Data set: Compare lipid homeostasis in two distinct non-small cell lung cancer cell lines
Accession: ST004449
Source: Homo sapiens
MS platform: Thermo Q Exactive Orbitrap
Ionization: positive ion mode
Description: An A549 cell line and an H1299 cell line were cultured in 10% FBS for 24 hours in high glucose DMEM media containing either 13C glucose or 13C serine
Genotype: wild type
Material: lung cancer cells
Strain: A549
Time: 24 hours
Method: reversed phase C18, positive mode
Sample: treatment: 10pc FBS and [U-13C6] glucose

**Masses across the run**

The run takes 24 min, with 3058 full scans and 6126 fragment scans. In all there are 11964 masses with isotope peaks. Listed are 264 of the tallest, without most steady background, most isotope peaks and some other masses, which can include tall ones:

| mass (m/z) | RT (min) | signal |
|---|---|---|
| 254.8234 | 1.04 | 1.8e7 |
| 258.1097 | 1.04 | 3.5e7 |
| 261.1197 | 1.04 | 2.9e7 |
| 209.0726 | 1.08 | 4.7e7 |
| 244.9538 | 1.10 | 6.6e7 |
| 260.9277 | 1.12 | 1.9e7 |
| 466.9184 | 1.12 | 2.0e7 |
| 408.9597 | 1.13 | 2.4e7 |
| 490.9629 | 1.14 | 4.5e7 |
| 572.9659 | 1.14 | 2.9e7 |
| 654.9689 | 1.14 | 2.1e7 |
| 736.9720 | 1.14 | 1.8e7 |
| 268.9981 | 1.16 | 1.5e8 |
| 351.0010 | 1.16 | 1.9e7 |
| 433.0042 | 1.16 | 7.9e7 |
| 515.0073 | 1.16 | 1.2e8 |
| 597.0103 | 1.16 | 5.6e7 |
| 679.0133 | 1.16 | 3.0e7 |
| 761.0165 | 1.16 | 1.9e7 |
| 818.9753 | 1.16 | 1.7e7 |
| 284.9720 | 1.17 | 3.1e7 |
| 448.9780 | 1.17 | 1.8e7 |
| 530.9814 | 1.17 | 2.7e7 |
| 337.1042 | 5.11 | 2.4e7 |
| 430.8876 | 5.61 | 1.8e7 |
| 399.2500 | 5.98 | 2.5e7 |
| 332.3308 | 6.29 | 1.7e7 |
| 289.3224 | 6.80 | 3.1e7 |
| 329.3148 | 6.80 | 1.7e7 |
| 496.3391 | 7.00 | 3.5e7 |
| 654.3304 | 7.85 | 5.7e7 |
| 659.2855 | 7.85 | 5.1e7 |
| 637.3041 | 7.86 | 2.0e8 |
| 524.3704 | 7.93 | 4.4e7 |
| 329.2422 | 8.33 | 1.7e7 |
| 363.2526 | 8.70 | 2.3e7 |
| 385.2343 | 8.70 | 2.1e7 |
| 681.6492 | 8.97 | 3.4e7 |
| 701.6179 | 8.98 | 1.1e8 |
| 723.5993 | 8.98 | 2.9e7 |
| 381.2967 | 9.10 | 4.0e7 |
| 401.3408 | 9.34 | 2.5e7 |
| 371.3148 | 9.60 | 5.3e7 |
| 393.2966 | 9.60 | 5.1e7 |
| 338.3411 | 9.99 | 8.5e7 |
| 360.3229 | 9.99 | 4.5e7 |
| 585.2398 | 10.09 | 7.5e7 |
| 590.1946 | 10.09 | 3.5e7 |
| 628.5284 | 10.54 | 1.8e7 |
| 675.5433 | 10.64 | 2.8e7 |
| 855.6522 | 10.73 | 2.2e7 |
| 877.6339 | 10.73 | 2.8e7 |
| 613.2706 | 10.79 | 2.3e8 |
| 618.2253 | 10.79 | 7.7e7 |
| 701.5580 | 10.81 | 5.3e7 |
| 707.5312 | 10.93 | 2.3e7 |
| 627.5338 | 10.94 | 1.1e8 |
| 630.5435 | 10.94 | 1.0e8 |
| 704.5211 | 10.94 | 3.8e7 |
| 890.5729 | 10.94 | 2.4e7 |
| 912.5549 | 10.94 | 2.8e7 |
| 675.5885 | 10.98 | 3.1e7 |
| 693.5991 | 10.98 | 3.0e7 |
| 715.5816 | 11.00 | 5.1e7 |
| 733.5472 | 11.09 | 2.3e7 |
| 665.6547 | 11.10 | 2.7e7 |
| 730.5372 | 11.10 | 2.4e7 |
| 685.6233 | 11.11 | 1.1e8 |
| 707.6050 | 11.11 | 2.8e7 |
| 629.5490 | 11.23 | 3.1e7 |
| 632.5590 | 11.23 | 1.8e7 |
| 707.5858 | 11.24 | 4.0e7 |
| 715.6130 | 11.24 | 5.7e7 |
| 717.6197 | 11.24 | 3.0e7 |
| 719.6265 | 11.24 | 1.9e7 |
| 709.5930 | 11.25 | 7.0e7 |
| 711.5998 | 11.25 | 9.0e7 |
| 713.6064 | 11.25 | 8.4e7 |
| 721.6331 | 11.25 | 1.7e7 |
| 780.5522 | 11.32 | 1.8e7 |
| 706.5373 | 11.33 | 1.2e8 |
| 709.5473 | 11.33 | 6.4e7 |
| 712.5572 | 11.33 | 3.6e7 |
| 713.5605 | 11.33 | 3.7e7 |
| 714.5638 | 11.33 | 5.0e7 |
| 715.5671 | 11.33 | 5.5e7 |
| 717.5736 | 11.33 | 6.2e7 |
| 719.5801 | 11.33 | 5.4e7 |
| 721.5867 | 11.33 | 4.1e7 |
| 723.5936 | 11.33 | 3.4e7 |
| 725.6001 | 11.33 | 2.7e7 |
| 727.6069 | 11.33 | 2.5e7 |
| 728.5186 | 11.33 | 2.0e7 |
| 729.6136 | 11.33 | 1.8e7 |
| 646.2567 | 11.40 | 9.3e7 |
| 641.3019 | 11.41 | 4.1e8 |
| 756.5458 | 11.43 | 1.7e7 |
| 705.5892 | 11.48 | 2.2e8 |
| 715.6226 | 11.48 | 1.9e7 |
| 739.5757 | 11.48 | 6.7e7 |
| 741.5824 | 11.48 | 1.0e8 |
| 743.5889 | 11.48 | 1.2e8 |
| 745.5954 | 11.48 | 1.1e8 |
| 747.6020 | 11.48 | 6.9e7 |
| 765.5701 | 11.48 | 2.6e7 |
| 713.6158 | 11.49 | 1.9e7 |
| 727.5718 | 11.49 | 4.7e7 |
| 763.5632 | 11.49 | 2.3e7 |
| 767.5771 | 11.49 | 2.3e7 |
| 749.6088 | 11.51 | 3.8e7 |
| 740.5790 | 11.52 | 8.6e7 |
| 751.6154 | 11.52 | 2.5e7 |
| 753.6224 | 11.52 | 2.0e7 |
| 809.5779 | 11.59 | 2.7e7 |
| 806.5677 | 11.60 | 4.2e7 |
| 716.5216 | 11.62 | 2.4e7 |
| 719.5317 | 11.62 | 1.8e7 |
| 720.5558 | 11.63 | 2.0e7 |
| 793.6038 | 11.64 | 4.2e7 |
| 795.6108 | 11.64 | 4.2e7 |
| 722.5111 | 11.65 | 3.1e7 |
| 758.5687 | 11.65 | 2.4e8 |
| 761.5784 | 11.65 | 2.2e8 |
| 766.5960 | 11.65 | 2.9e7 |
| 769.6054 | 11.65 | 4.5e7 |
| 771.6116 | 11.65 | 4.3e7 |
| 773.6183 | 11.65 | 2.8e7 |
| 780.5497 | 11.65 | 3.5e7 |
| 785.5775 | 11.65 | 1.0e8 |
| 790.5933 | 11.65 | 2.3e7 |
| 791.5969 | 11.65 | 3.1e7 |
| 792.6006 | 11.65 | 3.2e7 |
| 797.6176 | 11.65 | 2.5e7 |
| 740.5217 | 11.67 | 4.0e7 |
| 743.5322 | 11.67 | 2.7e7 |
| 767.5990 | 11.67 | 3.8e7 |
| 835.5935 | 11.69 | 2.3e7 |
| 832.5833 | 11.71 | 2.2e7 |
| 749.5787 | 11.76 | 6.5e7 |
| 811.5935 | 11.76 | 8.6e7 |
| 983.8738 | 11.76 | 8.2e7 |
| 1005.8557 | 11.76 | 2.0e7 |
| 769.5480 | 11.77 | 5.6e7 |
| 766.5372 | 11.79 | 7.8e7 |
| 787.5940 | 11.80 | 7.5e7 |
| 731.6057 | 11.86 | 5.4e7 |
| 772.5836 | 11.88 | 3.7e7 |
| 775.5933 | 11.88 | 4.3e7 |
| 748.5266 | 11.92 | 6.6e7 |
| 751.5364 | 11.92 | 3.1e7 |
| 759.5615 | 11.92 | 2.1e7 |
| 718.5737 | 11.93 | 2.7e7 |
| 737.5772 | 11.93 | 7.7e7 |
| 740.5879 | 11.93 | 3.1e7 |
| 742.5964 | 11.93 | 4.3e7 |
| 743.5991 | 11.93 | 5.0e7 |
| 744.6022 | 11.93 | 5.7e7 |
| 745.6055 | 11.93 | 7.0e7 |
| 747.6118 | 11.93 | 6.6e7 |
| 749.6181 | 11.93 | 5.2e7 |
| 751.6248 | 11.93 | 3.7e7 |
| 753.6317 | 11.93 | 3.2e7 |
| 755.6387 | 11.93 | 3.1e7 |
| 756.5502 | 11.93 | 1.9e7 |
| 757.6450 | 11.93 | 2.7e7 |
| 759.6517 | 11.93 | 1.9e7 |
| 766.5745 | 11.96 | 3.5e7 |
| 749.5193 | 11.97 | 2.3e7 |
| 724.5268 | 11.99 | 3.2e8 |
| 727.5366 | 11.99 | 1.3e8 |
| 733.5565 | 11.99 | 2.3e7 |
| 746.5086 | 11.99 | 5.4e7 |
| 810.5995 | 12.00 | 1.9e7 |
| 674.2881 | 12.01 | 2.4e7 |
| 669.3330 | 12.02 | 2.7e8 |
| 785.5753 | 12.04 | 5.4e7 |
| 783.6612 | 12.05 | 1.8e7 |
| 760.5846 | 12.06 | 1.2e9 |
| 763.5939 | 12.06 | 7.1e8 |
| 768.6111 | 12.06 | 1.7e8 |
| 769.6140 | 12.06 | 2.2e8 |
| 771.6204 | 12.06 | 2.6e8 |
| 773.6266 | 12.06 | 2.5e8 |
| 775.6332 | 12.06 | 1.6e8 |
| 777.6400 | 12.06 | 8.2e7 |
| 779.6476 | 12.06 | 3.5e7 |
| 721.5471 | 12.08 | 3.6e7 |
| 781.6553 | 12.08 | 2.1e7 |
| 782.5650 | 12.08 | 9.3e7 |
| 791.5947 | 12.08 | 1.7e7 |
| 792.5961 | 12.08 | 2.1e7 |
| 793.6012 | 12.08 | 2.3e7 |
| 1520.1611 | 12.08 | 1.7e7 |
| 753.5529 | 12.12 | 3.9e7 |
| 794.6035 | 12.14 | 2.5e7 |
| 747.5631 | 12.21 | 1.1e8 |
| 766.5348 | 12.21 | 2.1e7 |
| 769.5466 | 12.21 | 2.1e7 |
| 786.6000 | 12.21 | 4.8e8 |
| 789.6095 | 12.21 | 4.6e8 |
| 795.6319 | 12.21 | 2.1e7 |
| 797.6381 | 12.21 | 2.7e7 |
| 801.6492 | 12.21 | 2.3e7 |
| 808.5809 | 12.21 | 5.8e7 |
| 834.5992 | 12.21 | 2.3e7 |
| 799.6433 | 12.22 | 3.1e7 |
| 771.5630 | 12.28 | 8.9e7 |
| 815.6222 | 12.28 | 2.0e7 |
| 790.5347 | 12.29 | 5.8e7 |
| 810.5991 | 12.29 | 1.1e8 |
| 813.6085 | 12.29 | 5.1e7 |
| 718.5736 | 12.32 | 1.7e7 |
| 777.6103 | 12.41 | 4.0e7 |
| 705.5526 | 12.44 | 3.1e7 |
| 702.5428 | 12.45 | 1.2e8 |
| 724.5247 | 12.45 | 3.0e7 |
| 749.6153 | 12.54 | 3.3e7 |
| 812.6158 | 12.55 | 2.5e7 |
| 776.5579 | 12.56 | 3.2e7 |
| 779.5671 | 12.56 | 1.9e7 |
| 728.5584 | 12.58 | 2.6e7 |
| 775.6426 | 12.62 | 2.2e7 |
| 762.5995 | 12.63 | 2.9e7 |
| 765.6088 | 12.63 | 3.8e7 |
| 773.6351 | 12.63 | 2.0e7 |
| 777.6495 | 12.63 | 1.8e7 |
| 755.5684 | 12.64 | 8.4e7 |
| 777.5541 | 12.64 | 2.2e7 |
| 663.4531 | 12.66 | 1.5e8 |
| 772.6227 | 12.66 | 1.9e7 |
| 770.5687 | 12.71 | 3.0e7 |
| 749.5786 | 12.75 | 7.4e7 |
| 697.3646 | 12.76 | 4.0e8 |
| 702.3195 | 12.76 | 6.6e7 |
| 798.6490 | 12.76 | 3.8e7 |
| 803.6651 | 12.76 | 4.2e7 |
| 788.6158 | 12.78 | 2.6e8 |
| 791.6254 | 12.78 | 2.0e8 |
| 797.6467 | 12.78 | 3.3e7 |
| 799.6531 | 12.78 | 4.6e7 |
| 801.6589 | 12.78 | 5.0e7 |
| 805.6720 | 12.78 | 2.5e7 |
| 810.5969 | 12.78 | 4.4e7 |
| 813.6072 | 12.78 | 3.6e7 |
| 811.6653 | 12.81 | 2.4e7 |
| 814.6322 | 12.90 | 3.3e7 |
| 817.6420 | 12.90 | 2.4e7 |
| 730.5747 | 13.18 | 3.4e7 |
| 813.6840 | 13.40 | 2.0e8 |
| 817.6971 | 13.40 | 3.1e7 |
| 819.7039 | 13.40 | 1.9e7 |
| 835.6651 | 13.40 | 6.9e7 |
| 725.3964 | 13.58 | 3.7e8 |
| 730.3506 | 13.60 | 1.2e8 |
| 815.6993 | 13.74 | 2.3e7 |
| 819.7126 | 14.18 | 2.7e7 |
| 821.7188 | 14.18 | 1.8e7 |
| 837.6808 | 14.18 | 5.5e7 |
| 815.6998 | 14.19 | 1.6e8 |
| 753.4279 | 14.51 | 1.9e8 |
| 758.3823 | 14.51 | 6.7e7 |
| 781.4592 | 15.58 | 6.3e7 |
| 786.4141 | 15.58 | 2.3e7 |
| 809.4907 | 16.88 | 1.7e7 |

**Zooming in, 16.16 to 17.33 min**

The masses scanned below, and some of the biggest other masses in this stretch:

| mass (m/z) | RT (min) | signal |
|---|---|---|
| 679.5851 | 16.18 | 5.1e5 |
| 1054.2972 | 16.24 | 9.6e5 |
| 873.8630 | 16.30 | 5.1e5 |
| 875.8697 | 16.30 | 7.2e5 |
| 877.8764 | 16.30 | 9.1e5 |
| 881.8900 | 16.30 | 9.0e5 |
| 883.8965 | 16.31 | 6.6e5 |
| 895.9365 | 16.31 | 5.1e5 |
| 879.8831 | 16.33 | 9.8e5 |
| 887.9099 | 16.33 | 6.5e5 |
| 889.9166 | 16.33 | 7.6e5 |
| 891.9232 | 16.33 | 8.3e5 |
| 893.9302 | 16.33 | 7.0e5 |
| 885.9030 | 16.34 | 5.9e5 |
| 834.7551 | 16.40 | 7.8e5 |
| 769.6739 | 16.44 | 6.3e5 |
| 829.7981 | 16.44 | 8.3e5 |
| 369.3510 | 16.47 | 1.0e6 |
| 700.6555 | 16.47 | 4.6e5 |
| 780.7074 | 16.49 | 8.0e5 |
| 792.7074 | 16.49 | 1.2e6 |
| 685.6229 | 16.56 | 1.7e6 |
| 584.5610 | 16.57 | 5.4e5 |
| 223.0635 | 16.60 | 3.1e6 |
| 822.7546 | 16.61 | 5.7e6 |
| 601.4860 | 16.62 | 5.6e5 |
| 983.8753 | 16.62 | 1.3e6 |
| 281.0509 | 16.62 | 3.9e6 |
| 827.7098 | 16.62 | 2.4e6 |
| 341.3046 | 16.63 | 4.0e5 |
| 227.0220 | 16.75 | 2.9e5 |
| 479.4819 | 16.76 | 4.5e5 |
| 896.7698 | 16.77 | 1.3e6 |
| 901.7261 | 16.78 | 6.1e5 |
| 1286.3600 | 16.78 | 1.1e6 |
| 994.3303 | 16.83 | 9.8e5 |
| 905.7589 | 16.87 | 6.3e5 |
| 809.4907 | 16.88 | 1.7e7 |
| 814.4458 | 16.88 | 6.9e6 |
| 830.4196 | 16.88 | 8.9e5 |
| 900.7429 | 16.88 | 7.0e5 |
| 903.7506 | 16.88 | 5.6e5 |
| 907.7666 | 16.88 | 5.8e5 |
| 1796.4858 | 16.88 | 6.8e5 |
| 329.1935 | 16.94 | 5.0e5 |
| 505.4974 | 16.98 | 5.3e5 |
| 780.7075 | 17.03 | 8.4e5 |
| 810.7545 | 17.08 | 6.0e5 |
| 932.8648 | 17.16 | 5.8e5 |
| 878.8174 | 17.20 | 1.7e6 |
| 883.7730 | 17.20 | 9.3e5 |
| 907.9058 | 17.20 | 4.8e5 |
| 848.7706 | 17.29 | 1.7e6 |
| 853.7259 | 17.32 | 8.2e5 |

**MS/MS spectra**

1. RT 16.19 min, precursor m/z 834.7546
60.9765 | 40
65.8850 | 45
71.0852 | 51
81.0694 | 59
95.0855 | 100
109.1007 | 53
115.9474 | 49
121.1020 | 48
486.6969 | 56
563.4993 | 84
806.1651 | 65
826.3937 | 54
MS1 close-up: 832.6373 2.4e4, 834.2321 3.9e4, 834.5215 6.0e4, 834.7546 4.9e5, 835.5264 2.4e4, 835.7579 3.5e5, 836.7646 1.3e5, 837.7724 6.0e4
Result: Best ion formula, uncertain: C52H100NO6+.

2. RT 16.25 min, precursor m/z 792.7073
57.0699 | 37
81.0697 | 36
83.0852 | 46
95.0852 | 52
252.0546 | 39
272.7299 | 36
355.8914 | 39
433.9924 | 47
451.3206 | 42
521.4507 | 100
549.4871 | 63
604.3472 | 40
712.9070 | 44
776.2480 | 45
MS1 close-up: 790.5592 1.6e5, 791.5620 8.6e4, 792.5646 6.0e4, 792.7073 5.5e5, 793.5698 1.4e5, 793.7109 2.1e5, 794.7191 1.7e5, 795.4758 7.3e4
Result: Best ion formula, uncertain: C49H94NO6+. Some main peaks are unassigned, so the spectrum may be mixed.

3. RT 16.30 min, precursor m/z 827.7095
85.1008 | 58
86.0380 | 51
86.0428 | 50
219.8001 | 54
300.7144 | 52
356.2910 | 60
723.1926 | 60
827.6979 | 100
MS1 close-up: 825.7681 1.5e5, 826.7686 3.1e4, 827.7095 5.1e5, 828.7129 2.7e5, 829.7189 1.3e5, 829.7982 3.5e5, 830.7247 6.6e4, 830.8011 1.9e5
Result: The ion is C51H96NaO6+. This ion alone may not settle the call. Some main peaks are unassigned, so the spectrum may be mixed.

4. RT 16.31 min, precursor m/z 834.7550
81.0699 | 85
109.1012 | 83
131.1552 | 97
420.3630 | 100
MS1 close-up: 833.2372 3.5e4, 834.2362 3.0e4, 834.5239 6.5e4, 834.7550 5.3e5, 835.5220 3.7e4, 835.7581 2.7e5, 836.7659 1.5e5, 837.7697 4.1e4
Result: Best ion formula, uncertain: C52H100NO6+.
Fragment ions: 81.0699 C6H9+; 109.1012 C8H13+; 420.3630 C30H46N+

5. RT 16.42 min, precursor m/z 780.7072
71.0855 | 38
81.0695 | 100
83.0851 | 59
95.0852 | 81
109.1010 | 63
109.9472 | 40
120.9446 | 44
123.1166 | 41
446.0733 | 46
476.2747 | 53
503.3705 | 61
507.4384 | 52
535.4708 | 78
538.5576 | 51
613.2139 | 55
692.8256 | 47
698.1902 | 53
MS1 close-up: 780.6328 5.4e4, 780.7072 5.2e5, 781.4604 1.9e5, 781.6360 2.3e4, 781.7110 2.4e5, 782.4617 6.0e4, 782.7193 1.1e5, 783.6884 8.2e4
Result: Best ion formula, uncertain: C48H94NO6+.
Fragment ions: 71.0855 C5H11+; 81.0695 C6H9+; 83.0851 C6H11+; 95.0852 C7H11+; 109.1010 C8H13+; 123.1166 C9H15+; 507.4384 C32H59O4+; 535.4708 C34H63O4+

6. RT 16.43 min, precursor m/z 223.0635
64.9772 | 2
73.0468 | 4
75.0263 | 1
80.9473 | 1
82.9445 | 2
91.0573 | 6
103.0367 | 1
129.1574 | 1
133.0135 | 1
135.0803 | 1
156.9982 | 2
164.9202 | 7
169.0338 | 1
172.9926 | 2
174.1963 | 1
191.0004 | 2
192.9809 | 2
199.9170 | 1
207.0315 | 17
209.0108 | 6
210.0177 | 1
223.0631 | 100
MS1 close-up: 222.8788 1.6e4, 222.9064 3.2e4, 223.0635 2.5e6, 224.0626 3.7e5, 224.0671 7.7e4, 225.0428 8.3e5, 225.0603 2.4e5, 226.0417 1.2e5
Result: Likely siloxane background ion.

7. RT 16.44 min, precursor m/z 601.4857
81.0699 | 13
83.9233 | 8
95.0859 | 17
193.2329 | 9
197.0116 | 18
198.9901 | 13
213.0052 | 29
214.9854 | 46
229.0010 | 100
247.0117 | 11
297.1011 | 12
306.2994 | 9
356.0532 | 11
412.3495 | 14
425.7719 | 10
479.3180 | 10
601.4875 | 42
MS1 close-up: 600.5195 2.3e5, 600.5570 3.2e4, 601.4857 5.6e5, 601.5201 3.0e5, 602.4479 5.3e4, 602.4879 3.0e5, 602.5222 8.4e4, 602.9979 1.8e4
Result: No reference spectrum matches. No confident formula. By mass alone: 95.0859 C7H11+, 81.0699 C6H9+.

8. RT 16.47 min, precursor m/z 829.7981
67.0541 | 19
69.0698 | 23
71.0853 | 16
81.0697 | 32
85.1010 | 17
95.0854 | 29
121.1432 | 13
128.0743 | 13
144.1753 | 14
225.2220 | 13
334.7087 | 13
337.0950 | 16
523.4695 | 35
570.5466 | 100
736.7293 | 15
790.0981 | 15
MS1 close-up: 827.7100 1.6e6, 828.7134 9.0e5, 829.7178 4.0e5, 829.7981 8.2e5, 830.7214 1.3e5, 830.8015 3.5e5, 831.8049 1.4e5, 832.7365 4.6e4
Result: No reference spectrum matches. No confident formula. By mass alone: 95.0854 C7H11+, 85.1010 C6H13+, 81.0697 C6H9+, 71.0853 C5H11+, 69.0698 C5H9+, 67.0541 C5H7+.

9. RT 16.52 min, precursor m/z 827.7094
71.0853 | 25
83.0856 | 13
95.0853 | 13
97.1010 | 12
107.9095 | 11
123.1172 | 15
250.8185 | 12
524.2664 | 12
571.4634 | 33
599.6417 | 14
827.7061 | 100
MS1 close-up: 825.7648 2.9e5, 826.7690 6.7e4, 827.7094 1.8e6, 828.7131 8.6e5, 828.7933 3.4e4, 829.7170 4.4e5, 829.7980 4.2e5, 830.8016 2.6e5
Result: The ion is C51H96NaO6+. This ion alone may not settle the call.

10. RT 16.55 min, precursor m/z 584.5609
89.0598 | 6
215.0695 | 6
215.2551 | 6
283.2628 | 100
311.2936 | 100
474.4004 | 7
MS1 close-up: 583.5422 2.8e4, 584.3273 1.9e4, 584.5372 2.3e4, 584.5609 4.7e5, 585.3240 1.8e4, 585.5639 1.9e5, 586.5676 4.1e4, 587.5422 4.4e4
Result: The ion is C36H74NO4+.
Fragment ions: 283.2628 C18H35O2+; 311.2936 C20H39O2+

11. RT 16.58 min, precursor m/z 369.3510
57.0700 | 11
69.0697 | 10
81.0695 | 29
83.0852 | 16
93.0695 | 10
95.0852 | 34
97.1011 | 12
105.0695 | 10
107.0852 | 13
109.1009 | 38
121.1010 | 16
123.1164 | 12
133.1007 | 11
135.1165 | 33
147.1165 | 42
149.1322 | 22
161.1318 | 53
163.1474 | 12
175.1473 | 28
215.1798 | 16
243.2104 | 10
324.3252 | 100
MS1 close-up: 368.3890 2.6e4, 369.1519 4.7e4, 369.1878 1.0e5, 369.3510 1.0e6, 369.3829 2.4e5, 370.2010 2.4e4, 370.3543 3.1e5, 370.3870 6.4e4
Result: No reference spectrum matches. No confident formula. By mass alone: 163.1474 C12H19+, 161.1318 C12H17+, 149.1322 C11H17+, 147.1165 C11H15+, 135.1165 C10H15+, 133.1007 C10H13+, 123.1164 C9H15+, 121.1010 C9H13+, 109.1009 C8H13+, 107.0852 C8H11+, 105.0695 C8H9+, 97.1011 C7H13+, 95.0852 C7H11+, 93.0695 C7H9+, 83.0852 C6H11+, 81.0695 C6H9+, 69.0697 C5H9+, 57.0700 C4H9+.

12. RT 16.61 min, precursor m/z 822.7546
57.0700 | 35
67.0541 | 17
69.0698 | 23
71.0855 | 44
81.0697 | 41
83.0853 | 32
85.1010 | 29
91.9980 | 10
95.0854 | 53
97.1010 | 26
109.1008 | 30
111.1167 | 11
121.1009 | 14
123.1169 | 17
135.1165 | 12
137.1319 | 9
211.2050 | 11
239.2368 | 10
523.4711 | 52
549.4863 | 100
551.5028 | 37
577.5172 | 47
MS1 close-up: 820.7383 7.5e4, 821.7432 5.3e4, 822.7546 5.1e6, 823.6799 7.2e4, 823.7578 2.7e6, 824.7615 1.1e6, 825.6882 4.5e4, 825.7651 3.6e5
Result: Level 3: TG 48:1 | C51H96O6 | [M+NH4]+.
Fragment ions: 57.0700 C4H9+; 67.0541 C5H7+; 69.0698 C5H9+; 71.0855 C5H11+; 81.0697 C6H9+; 83.0853 C6H11+; 85.1010 C6H13+; 91.9980 CH2NO4+; 95.0854 C7H11+; 97.1010 C7H13+; 109.1008 C8H13+; 111.1167 C8H15+; 121.1009 C9H13+; 123.1169 C9H15+; 135.1165 C10H15+; 137.1319 C10H17+; 211.2050 C14H27O+; 239.2368 C16H31O+; 523.4711 C33H63O4+; 549.4863 C35H65O4+; 551.5028 C35H67O4+; 577.5172 C37H69O4+

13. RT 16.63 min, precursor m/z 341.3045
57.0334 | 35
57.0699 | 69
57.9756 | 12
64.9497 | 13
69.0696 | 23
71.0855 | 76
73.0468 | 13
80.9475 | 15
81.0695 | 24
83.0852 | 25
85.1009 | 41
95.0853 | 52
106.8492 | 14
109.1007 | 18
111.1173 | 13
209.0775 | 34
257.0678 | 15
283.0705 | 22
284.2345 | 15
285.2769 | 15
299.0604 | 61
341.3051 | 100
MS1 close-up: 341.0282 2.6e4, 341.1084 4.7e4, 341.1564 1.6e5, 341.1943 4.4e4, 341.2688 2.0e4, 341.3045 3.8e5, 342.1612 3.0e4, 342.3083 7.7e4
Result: A weak lead: MG 18:0, C21H42O4, [M+H-H2O]+.
Fragment ions: 57.0334 C3H5O+; 57.0699 C4H9+; 69.0696 C5H9+; 71.0855 C5H11+; 81.0695 C6H9+; 83.0852 C6H11+; 85.1009 C6H13+; 95.0853 C7H11+; 109.1007 C8H13+; 111.1173 C8H15+; 341.3051 precursor

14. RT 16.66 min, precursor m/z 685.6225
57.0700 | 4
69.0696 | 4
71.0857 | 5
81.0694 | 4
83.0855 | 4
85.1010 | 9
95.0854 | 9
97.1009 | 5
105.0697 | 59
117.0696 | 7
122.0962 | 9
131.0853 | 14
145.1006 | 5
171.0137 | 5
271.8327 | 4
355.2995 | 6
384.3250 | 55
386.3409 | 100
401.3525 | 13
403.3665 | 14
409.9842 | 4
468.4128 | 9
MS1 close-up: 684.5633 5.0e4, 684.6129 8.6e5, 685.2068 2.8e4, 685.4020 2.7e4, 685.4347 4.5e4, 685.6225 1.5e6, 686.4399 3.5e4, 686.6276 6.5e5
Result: Best ion formula, uncertain: C44H81N2O3+.
Chance of each structure for C44H80N2O3 [M+H]+: CCCCCCCCCCCCCCCCCC(=O)NCc1cccc(CNC(=O)CCCCCCCCCCC(O)CCCCCC)c1 0.15; CCCCCCCCCCCCCCCCCC(=O)NCc1ccc(CNC(=O)CCCCCCCCCCC(O)CCCCCC)cc1 (in silico) 0.04; none of these 0.81
Fragment ions: 57.0700 C4H9+; 69.0696 C5H9+; 71.0857 C5H11+; 81.0694 C6H9+; 83.0855 C6H11+; 85.1010 C6H13+; 95.0854 C7H11+; 97.1009 C7H13+; 105.0697 C8H9+; 117.0696 C9H9+; 122.0962 C8H12N+; 131.0853 C10H11+; 145.1006 C11H13+; 355.2995 C25H39O+; 384.3250 C26H42NO+; 386.3409 C26H44NO+; 401.3525 C26H45N2O+; 403.3665 C26H47N2O+

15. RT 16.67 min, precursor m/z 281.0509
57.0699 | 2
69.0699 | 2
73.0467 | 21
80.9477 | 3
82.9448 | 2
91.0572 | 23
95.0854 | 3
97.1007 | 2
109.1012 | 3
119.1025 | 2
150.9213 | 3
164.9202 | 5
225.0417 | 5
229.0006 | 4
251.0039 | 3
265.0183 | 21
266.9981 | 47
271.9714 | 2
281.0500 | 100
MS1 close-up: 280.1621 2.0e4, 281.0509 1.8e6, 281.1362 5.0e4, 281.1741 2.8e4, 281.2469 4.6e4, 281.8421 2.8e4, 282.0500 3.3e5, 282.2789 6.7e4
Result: Likely siloxane background ion.

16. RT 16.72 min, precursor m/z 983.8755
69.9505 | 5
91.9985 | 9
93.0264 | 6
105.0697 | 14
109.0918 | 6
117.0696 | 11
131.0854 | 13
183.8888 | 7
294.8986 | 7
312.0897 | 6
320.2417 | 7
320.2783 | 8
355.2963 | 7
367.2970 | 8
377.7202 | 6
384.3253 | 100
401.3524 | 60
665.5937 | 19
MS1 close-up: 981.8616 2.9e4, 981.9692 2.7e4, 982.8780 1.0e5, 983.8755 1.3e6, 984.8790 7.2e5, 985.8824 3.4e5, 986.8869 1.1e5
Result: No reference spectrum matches. No confident formula. By mass alone: 131.0854 C10H11+, 117.0696 C9H9+, 105.0697 C8H9+.

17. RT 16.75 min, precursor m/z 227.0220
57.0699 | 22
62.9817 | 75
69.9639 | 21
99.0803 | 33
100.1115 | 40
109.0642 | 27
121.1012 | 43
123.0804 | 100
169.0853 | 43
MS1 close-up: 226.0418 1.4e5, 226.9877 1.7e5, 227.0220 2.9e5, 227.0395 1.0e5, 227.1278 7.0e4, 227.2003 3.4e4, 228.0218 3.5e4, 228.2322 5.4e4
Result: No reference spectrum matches. No confident formula. By mass alone: 57.0699 C4H9+. The spectrum may be mixed.

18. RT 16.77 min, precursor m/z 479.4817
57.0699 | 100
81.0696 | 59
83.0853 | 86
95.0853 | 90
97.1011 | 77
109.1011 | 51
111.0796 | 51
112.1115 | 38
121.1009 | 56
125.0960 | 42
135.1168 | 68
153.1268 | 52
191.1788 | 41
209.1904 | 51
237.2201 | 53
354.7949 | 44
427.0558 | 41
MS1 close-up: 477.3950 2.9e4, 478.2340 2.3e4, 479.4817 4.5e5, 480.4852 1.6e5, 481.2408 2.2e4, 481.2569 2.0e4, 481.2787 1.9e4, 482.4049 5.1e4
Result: Best ion formula, uncertain: C32H63O2+.
Chance of each structure for C32H62O2 [M+H]+: Palmitoleyl palmitate, CCCCCCC=CCCCCCCCCOC(=O)CCCCCCCCCCCCCCC 0.08; Myristyl oleate, CCCCCCCCC=CCCCCCCCC(=O)OCCCCCCCCCCCCCC 0.06; Oleyl myristate, CCCCCCCCC=CCCCCCCCCOC(=O)CCCCCCCCCCCCC 0.06; 1-O-hexadecyl (9Z)-hexadecenoate, CCCCCCC=CCCCCCCCC(=O)OCCCCCCCCCCCCCCCC 0.05; none of these 0.75
Fragment ions: 57.0699 C4H9+; 81.0696 C6H9+; 83.0853 C6H11+; 95.0853 C7H11+; 97.1011 C7H13+; 109.1011 C8H13+; 111.0796 C7H11O+; 121.1009 C9H13+; 125.0960 C8H13O+; 135.1168 C10H15+; 153.1268 C10H17O+; 191.1788 C14H23+; 209.1904 C14H25O+; 237.2201 C16H29O+

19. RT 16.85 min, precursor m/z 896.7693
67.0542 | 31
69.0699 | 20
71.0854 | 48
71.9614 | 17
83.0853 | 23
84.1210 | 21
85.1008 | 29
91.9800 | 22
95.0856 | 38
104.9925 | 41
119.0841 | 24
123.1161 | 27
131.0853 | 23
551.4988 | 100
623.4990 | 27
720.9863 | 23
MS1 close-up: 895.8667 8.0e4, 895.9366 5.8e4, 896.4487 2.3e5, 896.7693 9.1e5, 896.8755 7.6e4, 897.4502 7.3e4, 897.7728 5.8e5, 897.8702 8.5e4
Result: Level 3: TG 54:6 | C57H98O6 | [M+NH4]+.
Fragment ions: 67.0542 C5H7+; 69.0699 C5H9+; 71.0854 C5H11+; 83.0853 C6H11+; 85.1008 C6H13+; 95.0856 C7H11+; 123.1161 C9H15+; 131.0853 C10H11+

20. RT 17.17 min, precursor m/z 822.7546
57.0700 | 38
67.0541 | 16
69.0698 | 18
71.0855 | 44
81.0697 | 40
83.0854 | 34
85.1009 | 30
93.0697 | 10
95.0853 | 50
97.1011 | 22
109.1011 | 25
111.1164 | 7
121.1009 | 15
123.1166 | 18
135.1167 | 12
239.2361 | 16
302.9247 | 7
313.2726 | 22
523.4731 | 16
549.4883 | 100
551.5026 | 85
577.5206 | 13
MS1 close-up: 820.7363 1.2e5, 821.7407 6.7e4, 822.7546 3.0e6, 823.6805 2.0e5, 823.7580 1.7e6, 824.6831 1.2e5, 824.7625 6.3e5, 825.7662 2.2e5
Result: triacylglycerol; TG 48:1; C51H96O6; [M+NH4]+.
Fragment ions: 57.0700 C4H9+; 67.0541 C5H7+; 69.0698 C5H9+; 71.0855 C5H11+; 81.0697 C6H9+; 83.0854 C6H11+; 85.1009 C6H13+; 93.0697 C7H9+; 95.0853 C7H11+; 97.1011 C7H13+; 109.1011 C8H13+; 111.1164 C8H15+; 121.1009 C9H13+; 123.1166 C9H15+; 135.1167 C10H15+; 239.2361 C16H31O+; 313.2726 C19H37O3+; 549.4883 C35H65O4+; 551.5026 C35H67O4+

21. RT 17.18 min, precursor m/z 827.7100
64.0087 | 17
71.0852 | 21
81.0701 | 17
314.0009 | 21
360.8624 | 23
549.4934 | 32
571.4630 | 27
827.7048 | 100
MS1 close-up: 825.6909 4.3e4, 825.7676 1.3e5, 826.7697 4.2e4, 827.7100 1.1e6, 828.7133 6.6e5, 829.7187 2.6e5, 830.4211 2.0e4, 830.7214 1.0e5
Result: This mass peaks at the same time as that of scan 12, and the two masses fit one molecule, C51H96O6, as [M+NH4]+ there and [M+Na]+ here. The ion is then C51H96NaO6+.

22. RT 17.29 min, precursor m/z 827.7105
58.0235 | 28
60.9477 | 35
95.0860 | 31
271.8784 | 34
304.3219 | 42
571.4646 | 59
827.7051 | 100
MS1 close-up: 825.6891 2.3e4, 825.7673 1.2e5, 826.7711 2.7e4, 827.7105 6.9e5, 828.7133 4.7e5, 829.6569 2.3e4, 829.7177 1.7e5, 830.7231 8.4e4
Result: This mass peaks at the same time as that of scan 12, and the two masses fit one molecule, C51H96O6, as [M+NH4]+ there and [M+Na]+ here. That would make the ion C51H96NaO6+.

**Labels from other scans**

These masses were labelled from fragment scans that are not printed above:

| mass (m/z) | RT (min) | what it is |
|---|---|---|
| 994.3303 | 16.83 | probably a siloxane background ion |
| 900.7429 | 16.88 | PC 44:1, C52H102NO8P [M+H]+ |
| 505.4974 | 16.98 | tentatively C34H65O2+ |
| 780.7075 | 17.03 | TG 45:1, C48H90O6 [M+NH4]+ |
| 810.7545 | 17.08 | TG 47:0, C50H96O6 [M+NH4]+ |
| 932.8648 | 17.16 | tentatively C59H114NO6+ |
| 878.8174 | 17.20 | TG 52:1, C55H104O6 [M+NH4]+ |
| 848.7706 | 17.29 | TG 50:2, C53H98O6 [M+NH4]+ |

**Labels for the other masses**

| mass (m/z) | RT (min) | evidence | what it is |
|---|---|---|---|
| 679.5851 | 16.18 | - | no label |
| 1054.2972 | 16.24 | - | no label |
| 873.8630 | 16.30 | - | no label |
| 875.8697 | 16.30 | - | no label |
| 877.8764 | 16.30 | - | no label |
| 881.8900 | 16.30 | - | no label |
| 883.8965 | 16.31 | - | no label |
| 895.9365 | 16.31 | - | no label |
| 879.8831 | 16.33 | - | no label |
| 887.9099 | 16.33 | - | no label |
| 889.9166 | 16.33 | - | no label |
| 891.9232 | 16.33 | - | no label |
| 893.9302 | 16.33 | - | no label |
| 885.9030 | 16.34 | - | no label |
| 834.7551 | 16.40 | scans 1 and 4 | tentatively C52H100NO6+ |
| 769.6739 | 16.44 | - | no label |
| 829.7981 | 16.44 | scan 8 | no label |
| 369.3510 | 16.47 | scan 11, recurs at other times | no label (perhaps background, or a peak's tail) |
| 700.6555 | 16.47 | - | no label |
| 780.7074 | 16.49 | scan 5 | tentatively C48H94NO6+ |
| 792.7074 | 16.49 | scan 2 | tentatively C49H94NO6+ (the spectrum may be mixed) |
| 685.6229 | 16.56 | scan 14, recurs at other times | tentatively C44H81N2O3+ (perhaps background, or a peak's tail) |
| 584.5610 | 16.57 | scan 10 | C36H74NO4+ |
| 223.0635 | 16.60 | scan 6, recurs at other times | probably a siloxane background ion (perhaps background, or a peak's tail) |
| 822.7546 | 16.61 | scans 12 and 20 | TG 48:1, C51H96O6 [M+NH4]+ |
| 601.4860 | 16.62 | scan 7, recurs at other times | no label (perhaps background, or a peak's tail) |
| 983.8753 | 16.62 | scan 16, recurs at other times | no label (perhaps background, or a peak's tail) |
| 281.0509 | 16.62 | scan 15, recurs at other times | probably a siloxane background ion (perhaps background, or a peak's tail) |
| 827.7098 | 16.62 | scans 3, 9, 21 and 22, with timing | probably [M+Na]+ of the molecule that gives 822.7546 (TG 48:1) |
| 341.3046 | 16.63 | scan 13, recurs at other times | tentatively MG 18:0, C21H42O4 [M+H-H2O]+ (perhaps background, or a peak's tail) |
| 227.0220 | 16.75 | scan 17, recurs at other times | no label (perhaps background, or a peak's tail) |
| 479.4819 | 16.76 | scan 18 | tentatively C32H63O2+ |
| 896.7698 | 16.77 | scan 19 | TG 54:6, C57H98O6 [M+NH4]+ |
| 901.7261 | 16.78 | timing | probably [M+Na]+ of the molecule that gives 896.7698 (TG 54:6) |
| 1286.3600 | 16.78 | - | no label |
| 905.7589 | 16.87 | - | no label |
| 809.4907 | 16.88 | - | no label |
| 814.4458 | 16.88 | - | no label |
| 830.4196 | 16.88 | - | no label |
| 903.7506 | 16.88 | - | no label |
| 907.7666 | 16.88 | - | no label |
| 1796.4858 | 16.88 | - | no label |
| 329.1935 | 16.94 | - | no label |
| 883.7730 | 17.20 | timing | probably [M+Na]+ of the molecule that gives 878.8174 (TG 52:1) |
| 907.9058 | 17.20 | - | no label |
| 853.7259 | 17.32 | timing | probably [M+Na]+ of the molecule that gives 848.7706 (TG 50:2) |

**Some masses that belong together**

- At 16.61 min, 2 masses probably come from one molecule, TG 48:1 (C51H96O6): 822.7546 [M+NH4]+ and 827.7098 [M+Na]+.
- At 16.77 min, 2 masses probably come from one molecule, TG 54:6 (C57H98O6): 896.7698 [M+NH4]+ and 901.7261 [M+Na]+.
- At 17.20 min, 2 masses probably come from one molecule, TG 52:1 (C55H104O6): 878.8174 [M+NH4]+ and 883.7730 [M+Na]+.
- At 17.29 min, 2 masses probably come from one molecule, TG 50:2 (C53H98O6): 848.7706 [M+NH4]+ and 853.7259 [M+Na]+.